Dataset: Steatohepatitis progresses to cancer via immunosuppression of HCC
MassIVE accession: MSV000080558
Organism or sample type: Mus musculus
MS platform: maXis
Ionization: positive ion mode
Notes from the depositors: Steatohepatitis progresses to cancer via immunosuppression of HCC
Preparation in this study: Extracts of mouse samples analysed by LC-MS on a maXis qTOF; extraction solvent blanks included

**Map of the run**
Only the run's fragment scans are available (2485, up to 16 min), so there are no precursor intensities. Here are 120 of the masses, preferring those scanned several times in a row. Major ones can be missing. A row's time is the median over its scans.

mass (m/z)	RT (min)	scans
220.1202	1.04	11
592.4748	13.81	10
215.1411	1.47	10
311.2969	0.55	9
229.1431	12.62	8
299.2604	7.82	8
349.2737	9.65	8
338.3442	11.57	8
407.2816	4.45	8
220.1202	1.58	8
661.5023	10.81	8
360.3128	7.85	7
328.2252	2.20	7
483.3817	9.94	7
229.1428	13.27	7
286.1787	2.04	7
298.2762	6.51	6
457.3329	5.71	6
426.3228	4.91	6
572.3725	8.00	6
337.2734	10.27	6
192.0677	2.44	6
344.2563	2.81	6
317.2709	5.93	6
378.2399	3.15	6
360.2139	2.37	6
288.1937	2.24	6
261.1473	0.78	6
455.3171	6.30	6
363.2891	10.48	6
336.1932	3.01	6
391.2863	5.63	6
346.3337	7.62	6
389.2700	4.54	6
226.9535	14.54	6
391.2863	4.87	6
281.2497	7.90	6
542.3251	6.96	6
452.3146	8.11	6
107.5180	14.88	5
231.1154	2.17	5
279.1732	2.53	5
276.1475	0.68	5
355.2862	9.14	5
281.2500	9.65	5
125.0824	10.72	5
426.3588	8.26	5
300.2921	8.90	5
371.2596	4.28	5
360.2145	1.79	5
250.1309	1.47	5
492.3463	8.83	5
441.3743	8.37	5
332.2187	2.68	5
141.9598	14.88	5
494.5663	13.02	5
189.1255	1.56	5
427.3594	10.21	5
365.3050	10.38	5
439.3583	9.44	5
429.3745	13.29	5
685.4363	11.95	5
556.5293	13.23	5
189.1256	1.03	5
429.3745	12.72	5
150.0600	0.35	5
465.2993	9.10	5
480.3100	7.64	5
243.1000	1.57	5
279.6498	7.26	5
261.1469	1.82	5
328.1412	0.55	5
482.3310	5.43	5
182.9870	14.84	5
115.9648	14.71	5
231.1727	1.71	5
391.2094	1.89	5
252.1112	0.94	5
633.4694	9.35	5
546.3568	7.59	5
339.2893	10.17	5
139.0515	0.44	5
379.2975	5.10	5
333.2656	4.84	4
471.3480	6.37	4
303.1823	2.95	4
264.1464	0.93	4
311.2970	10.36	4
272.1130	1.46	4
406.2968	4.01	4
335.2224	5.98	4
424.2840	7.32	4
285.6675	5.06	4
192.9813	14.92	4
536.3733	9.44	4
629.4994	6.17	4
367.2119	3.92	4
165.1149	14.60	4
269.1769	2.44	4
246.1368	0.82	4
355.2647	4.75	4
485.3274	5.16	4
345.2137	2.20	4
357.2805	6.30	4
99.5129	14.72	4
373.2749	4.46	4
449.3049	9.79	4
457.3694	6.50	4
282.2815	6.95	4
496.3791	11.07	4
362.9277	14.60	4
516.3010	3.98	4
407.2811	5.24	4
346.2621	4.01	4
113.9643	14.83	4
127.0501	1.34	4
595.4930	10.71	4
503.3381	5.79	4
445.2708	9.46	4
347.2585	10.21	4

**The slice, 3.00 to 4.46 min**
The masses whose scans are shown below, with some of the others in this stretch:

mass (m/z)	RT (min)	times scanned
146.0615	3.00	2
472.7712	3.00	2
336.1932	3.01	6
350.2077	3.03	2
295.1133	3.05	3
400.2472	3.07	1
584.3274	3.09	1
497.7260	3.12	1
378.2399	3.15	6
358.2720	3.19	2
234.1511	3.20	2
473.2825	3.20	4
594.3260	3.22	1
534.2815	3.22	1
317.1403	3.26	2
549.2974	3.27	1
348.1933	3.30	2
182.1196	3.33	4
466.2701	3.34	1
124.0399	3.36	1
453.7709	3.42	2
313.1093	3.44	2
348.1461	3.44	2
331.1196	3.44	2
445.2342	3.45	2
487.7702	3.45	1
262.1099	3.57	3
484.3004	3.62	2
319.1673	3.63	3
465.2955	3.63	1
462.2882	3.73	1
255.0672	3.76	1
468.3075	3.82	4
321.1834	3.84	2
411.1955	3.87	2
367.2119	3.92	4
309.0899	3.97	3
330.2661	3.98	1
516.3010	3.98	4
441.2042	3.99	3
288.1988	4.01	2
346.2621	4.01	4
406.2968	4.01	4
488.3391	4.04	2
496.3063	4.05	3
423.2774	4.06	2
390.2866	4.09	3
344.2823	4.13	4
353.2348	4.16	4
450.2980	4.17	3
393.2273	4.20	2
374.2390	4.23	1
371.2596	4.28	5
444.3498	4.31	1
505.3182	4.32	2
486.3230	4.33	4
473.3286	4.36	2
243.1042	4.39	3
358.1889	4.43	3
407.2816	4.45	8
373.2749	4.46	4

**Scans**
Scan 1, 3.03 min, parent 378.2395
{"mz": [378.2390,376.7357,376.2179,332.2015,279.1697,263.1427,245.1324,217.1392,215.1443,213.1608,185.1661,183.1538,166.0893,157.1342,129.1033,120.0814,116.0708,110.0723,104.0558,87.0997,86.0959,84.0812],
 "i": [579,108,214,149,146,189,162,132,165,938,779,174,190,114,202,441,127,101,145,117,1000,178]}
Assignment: C20H32N3O4+; most likely C20H31N3O4 as [M+H]+. No structure assigned. Confidence 0.80.
Chance of each structure for C20H31N3O4 [M+H]+:
- 14% Ile-Val-Phe, CCC(C)C(N)C(=O)NC(C(=O)NC(Cc1ccccc1)C(=O)O)C(C)C
- 12% Leu-Val-Phe, CC(C)CC(N)C(=O)NC(C(=O)NC(Cc1ccccc1)C(=O)O)C(C)C
- 11% Val-Leu-Phe, CC(C)CC(NC(=O)C(N)C(C)C)C(=O)NC(Cc1ccccc1)C(=O)O
- 9% Val-Ile-Phe, CCC(C)C(NC(=O)C(N)C(C)C)C(=O)NC(Cc1ccccc1)C(=O)O
- 54% none of these
Annotated peaks:
- 84.0812 = C5H10N+
- 86.0959 = C5H12N+
- 110.0723 = C5H8N3+
- 116.0708 = C5H10NO2+
- 120.0814 = C8H10N+
- 129.1033 = C6H13N2O+
- 157.1342 = C8H17N2O+
- 185.1661 = C10H21N2O+ loss of C10H11NO3
- 213.1608 = C11H21N2O2+ loss of C9H11NO2
- 215.1443 = C15H19O+ loss of C5H13N3O3
- 245.1324 = C19H17+
- 378.2390 = C20H32N3O4+ (precursor)

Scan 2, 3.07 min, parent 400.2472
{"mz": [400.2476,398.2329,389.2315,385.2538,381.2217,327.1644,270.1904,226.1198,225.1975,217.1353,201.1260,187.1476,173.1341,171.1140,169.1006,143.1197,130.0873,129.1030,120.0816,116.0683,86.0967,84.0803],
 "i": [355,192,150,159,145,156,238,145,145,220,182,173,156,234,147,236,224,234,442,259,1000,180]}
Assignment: Fragments with one fitting formula: 173.1341 C13H17+, 130.0873 C6H12NO2+, 129.1030 C6H13N2O+, 120.0816 C8H10N+, 86.0967 C5H12N+, 84.0803 C5H10N+.

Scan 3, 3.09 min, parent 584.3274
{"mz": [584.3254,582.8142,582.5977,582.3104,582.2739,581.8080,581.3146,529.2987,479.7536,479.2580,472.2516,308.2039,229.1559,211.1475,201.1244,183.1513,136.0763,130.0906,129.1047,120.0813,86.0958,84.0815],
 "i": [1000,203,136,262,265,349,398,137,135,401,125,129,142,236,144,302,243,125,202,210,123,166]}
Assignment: Fragments with one fitting formula: 136.0763 C8H10NO+, 120.0813 C8H10N+, 84.0815 C5H10N+.

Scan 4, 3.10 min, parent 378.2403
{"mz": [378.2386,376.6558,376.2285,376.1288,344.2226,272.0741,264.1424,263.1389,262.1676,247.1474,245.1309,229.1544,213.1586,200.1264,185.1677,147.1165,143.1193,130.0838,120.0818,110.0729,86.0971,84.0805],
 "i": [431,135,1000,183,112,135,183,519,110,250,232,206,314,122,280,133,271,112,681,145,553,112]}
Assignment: Tentative composition C20H32N3O4+.

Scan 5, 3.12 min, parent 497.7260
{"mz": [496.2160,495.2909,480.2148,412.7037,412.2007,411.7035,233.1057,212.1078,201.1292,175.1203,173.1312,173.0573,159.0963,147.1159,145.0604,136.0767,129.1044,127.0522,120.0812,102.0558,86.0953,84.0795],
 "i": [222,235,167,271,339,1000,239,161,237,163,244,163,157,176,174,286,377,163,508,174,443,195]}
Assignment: Fragments with one fitting formula: 145.0604 C5H9N2O3+, 136.0767 C8H10NO+, 120.0812 C8H10N+, 102.0558 C4H8NO2+.

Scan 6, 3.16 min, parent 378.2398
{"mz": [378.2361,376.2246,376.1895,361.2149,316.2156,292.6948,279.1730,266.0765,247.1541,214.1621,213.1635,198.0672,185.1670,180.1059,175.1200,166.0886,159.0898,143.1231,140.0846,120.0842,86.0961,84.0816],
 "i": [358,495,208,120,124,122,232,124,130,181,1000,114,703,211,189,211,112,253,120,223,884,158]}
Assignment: C20H32N3O4+; most likely C20H31N3O4 as [M+H]+. No structure assigned. Confidence 0.80.
Chance of each structure for C20H31N3O4 [M+H]+:
- 13% Leu-Val-Phe, CC(C)CC(N)C(=O)NC(C(=O)NC(Cc1ccccc1)C(=O)O)C(C)C
- 10% Val-Ile-Phe, CCC(C)C(NC(=O)C(N)C(C)C)C(=O)NC(Cc1ccccc1)C(=O)O
- 8% Ile-Val-Phe, CCC(C)C(N)C(=O)NC(C(=O)NC(Cc1ccccc1)C(=O)O)C(C)C
- 7% Val-Leu-Phe, CC(C)CC(NC(=O)C(N)C(C)C)C(=O)NC(Cc1ccccc1)C(=O)O
- 3% CCCC(N)C(=O)NC(C(=O)NC(Cc1ccccc1)C(=O)O)C(C)CC (in silico)
- 59% none of these
Annotated peaks:
- 84.0816 = C5H10N+
- 86.0961 = C5H12N+
- 198.0672 = C11H8N3O+
- 213.1635 = C16H21+ loss of C4H11N3O4
- 279.1730 = C15H23N2O3+ loss of C5H9NO
- 316.2156 = C19H28N2O2+•
- 361.2149 = C20H29N2O4+ loss of NH3
- 378.2361 = C20H32N3O4+ (precursor)

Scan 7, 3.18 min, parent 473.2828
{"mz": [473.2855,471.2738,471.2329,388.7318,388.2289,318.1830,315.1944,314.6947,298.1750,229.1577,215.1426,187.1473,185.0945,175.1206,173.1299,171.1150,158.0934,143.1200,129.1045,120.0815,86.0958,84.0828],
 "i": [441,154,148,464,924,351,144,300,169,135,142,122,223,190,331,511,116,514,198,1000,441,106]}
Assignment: Tentative composition C22H41N4O5S+. This scan alone may not settle the call. Confidence 0.65.
Annotated peaks:
- 86.0958 = C5H12N+
- 120.0815 = C8H10N+
- 158.0934 = C6H12N3O2+
- 173.1299 = C8H17N2O2+
- 185.0945 = C11H11N3+•
- 229.1577 = C14H19N3+•
- 298.1750 = C20H26S+•
- 315.1944 = C15H27N2O5+ loss of C7H14N2S
- 318.1830 = C19H26O4+•
- 388.2289 = C18H34N3O4S+ loss of C4H7NO
- 473.2855 = C22H41N4O5S+ (precursor)

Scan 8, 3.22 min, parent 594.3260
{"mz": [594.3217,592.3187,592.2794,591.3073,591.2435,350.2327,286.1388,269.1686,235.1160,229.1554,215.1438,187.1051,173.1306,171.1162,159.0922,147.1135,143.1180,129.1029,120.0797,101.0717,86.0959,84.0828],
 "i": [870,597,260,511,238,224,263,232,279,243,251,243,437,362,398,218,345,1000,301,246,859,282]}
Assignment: Fragments with one fitting formula: 159.0922 C10H11N2+, 147.1135 C6H15N2O2+, 129.1029 C6H13N2O+, 101.0717 C4H9N2O+, 86.0959 C5H12N+.

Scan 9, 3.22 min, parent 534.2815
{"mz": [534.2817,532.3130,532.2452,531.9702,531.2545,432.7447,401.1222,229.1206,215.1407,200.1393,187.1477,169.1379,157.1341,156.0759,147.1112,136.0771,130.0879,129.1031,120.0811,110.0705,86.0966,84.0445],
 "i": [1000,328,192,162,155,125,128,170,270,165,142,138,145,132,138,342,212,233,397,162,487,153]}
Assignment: Fragments with one fitting formula: 129.1031 C6H13N2O+, 120.0811 C8H10N+, 86.0966 C5H12N+, 84.0445 C4H6NO+.

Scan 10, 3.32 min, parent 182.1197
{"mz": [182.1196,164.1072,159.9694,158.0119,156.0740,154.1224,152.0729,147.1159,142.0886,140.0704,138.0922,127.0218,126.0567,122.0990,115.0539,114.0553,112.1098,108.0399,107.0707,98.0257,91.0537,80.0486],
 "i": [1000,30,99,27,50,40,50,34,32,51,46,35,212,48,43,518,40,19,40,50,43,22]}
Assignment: Mass differences fit C4H8 to 126.0567. Fragments with one fitting formula: 138.0922 C8H12NO+, 114.0553 C5H8NO2+.

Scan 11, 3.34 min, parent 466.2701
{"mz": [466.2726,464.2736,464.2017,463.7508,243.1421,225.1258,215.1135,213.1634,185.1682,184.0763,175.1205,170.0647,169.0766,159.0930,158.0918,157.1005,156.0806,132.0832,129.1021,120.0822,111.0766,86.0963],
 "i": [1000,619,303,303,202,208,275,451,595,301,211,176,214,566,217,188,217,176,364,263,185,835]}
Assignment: Fragments with one fitting formula: 156.0806 C11H10N+, 86.0963 C5H12N+.

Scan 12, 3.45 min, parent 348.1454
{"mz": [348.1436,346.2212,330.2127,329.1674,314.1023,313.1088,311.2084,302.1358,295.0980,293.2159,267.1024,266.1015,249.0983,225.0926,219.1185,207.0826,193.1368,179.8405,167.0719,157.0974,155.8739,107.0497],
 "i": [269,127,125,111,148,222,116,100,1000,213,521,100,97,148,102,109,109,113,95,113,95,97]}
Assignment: The ion is C18H22NO6+. Confidence 0.96.
Annotated peaks:
- 107.0497 = C7H7O+
- 219.1185 = C17H15+
- 225.0926 = C15H13O2+ loss of C3H9NO4
- 267.1024 = C17H15O3+
- 295.0980 = C18H15O4+ loss of 2 H2O + NH3
- 313.1088 = C18H17O5+ loss of H2O + NH3
- 314.1023 = C17H16NO5+
- 348.1436 = C18H22NO6+ (precursor)

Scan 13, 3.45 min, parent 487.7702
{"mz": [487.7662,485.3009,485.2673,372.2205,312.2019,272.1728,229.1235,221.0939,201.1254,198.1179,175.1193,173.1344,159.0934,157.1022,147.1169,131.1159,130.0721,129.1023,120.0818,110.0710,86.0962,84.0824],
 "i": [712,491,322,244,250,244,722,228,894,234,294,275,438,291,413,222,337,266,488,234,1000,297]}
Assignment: Fragments with one fitting formula: 157.1022 C12H13+, 147.1169 C11H15+, 120.0818 C8H10N+, 110.0710 C5H8N3+, 86.0962 C5H12N+.

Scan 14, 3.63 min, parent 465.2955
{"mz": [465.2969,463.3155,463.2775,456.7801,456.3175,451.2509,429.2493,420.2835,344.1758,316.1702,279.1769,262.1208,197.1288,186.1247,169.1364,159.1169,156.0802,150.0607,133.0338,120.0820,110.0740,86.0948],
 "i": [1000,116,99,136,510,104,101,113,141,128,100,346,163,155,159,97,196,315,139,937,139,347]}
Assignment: Fragments with one fitting formula: 159.1169 C12H15+, 120.0820 C8H10N+.

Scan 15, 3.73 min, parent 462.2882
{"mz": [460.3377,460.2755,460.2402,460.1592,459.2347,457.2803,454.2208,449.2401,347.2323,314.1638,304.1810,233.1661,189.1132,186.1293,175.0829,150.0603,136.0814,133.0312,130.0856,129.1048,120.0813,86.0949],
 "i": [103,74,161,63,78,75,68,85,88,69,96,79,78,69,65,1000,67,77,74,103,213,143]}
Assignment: Fragments with one fitting formula: 120.0813 C8H10N+.

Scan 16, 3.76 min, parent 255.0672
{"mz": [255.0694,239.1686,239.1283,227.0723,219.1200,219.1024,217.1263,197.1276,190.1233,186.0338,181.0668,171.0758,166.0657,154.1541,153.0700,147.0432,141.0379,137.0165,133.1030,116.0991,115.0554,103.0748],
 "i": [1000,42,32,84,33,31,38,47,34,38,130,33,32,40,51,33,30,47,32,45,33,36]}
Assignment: Mass differences fit CO to 227.0723, C2H2O3 to 181.0668. Fragments with one fitting formula: 115.0554 C9H7+.

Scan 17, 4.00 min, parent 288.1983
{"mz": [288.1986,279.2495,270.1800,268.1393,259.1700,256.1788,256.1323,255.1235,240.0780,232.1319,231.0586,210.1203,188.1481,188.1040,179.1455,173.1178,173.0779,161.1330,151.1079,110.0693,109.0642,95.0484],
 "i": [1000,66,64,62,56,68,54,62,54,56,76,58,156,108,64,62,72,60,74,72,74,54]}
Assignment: Fragments with one fitting formula: 161.1330 C12H17+.

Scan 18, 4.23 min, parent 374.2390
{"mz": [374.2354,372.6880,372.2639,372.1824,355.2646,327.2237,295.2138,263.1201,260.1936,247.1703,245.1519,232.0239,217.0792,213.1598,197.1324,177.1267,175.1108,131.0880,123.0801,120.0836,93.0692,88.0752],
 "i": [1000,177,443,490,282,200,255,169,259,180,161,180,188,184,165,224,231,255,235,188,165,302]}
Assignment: Fragments with one fitting formula: 88.0752 C4H10NO+.

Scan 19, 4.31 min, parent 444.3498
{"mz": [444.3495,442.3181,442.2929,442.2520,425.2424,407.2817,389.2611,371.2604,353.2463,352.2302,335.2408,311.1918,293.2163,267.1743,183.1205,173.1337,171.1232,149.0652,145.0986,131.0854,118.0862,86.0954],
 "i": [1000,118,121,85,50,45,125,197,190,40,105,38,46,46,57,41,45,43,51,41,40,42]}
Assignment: Tentative composition C28H46NO3+.

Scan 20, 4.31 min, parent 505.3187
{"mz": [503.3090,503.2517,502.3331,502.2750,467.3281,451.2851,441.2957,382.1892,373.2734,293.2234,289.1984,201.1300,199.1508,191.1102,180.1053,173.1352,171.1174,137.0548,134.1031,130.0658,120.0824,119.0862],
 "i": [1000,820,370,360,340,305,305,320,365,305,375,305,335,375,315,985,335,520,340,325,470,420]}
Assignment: Mass differences fit 3 H2O to 451.2851. Fragments with one fitting formula: 171.1174 C13H15+, 130.0658 C9H8N+, 119.0862 C9H11+.

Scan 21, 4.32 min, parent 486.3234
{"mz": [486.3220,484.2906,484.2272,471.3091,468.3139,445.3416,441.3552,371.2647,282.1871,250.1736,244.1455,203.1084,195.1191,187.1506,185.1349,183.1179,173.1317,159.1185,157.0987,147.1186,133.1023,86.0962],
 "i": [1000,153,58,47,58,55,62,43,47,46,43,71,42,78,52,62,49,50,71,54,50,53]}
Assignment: Tentative composition C29H44NO5+.

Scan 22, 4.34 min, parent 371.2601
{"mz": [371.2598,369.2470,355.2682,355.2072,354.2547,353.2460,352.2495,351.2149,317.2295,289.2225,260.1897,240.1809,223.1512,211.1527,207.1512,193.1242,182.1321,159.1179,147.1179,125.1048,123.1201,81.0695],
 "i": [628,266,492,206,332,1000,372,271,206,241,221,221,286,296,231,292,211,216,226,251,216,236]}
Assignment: Tentative composition C24H35O3+. Much of the strong signal is not assigned to this ion.

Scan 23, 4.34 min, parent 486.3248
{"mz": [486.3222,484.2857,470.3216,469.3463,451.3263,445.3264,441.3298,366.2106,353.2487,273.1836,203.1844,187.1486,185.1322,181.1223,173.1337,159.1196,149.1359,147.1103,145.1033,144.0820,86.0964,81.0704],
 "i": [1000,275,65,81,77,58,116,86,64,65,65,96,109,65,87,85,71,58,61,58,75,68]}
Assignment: Tentative composition C29H44NO5+. This scan alone may not settle the call.

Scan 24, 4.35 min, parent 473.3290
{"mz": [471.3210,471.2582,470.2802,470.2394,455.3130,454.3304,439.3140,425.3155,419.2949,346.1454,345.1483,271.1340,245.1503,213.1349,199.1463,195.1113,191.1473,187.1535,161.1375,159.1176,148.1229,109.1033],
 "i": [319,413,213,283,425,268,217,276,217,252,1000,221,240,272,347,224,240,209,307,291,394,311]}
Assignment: The ion is C29H45O5+. This scan alone may not settle the call.

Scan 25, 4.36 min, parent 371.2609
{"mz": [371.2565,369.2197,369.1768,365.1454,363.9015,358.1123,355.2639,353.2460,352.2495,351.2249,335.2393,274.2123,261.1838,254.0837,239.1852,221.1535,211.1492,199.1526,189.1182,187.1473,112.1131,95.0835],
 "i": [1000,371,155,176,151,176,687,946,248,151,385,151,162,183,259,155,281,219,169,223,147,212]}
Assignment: Mass differences fit 2 H2O to 335.2393. Fragments with one fitting formula: 112.1131 C7H14N+.

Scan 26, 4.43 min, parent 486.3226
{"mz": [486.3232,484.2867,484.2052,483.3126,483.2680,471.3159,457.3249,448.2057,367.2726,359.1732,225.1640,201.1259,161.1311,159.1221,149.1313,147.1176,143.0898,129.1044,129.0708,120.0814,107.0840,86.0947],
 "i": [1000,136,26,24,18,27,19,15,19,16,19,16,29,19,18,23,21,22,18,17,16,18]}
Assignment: Tentative composition C29H44NO5+. This scan alone may not settle the call.

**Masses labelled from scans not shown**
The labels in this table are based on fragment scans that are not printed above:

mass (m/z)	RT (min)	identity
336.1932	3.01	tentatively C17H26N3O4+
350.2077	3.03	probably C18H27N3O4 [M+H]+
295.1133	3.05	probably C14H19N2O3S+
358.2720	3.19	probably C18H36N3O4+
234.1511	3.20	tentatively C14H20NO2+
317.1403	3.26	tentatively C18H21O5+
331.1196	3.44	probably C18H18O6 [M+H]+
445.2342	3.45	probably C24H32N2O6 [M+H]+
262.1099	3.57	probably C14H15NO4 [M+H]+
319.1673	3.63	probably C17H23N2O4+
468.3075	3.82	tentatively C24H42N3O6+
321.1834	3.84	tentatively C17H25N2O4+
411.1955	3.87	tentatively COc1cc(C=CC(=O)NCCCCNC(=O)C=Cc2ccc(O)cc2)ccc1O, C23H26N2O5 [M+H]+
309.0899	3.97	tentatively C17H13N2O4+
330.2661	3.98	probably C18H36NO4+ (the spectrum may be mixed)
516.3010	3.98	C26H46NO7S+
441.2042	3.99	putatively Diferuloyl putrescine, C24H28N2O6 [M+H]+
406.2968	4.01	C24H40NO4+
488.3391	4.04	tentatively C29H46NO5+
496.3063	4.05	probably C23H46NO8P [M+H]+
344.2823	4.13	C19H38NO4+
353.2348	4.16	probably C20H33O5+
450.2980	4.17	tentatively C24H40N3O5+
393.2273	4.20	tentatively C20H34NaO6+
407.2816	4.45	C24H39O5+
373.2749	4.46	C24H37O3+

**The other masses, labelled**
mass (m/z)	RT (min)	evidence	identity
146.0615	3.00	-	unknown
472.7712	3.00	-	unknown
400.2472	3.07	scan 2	unknown
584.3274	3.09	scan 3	unknown
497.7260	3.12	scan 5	unknown
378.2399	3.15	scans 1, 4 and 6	probably C20H31N3O4 [M+H]+
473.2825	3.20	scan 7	tentatively C22H41N4O5S+
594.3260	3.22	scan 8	unknown
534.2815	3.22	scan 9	unknown
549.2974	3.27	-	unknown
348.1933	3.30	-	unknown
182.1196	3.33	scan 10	unknown
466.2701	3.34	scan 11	unknown
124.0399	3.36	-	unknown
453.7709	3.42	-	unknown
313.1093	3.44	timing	probably [M+H-H2O]+ of the molecule that gives 331.1196 (C18H18O6)
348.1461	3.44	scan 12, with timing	probably [M+NH4]+ of the molecule that gives 331.1196 (C18H18O6)
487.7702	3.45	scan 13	unknown
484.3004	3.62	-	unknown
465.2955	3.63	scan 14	unknown
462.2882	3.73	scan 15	unknown
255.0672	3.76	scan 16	unknown
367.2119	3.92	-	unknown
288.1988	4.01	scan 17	unknown
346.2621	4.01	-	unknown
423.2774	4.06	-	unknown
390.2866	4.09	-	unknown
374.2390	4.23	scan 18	unknown
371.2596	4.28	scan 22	tentatively C24H35O3+ (the spectrum may be mixed)
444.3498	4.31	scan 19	tentatively C28H46NO3+
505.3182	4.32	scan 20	unknown
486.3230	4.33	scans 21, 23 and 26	tentatively C29H44NO5+
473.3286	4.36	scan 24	probably C29H45O5+
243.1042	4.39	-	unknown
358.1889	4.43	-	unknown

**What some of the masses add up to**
- At 3.44 min, 3 masses probably come from one molecule, C18H18O6: 331.1196 [M+H]+, 348.1461 [M+NH4]+ and 313.1093 [M+H-H2O]+.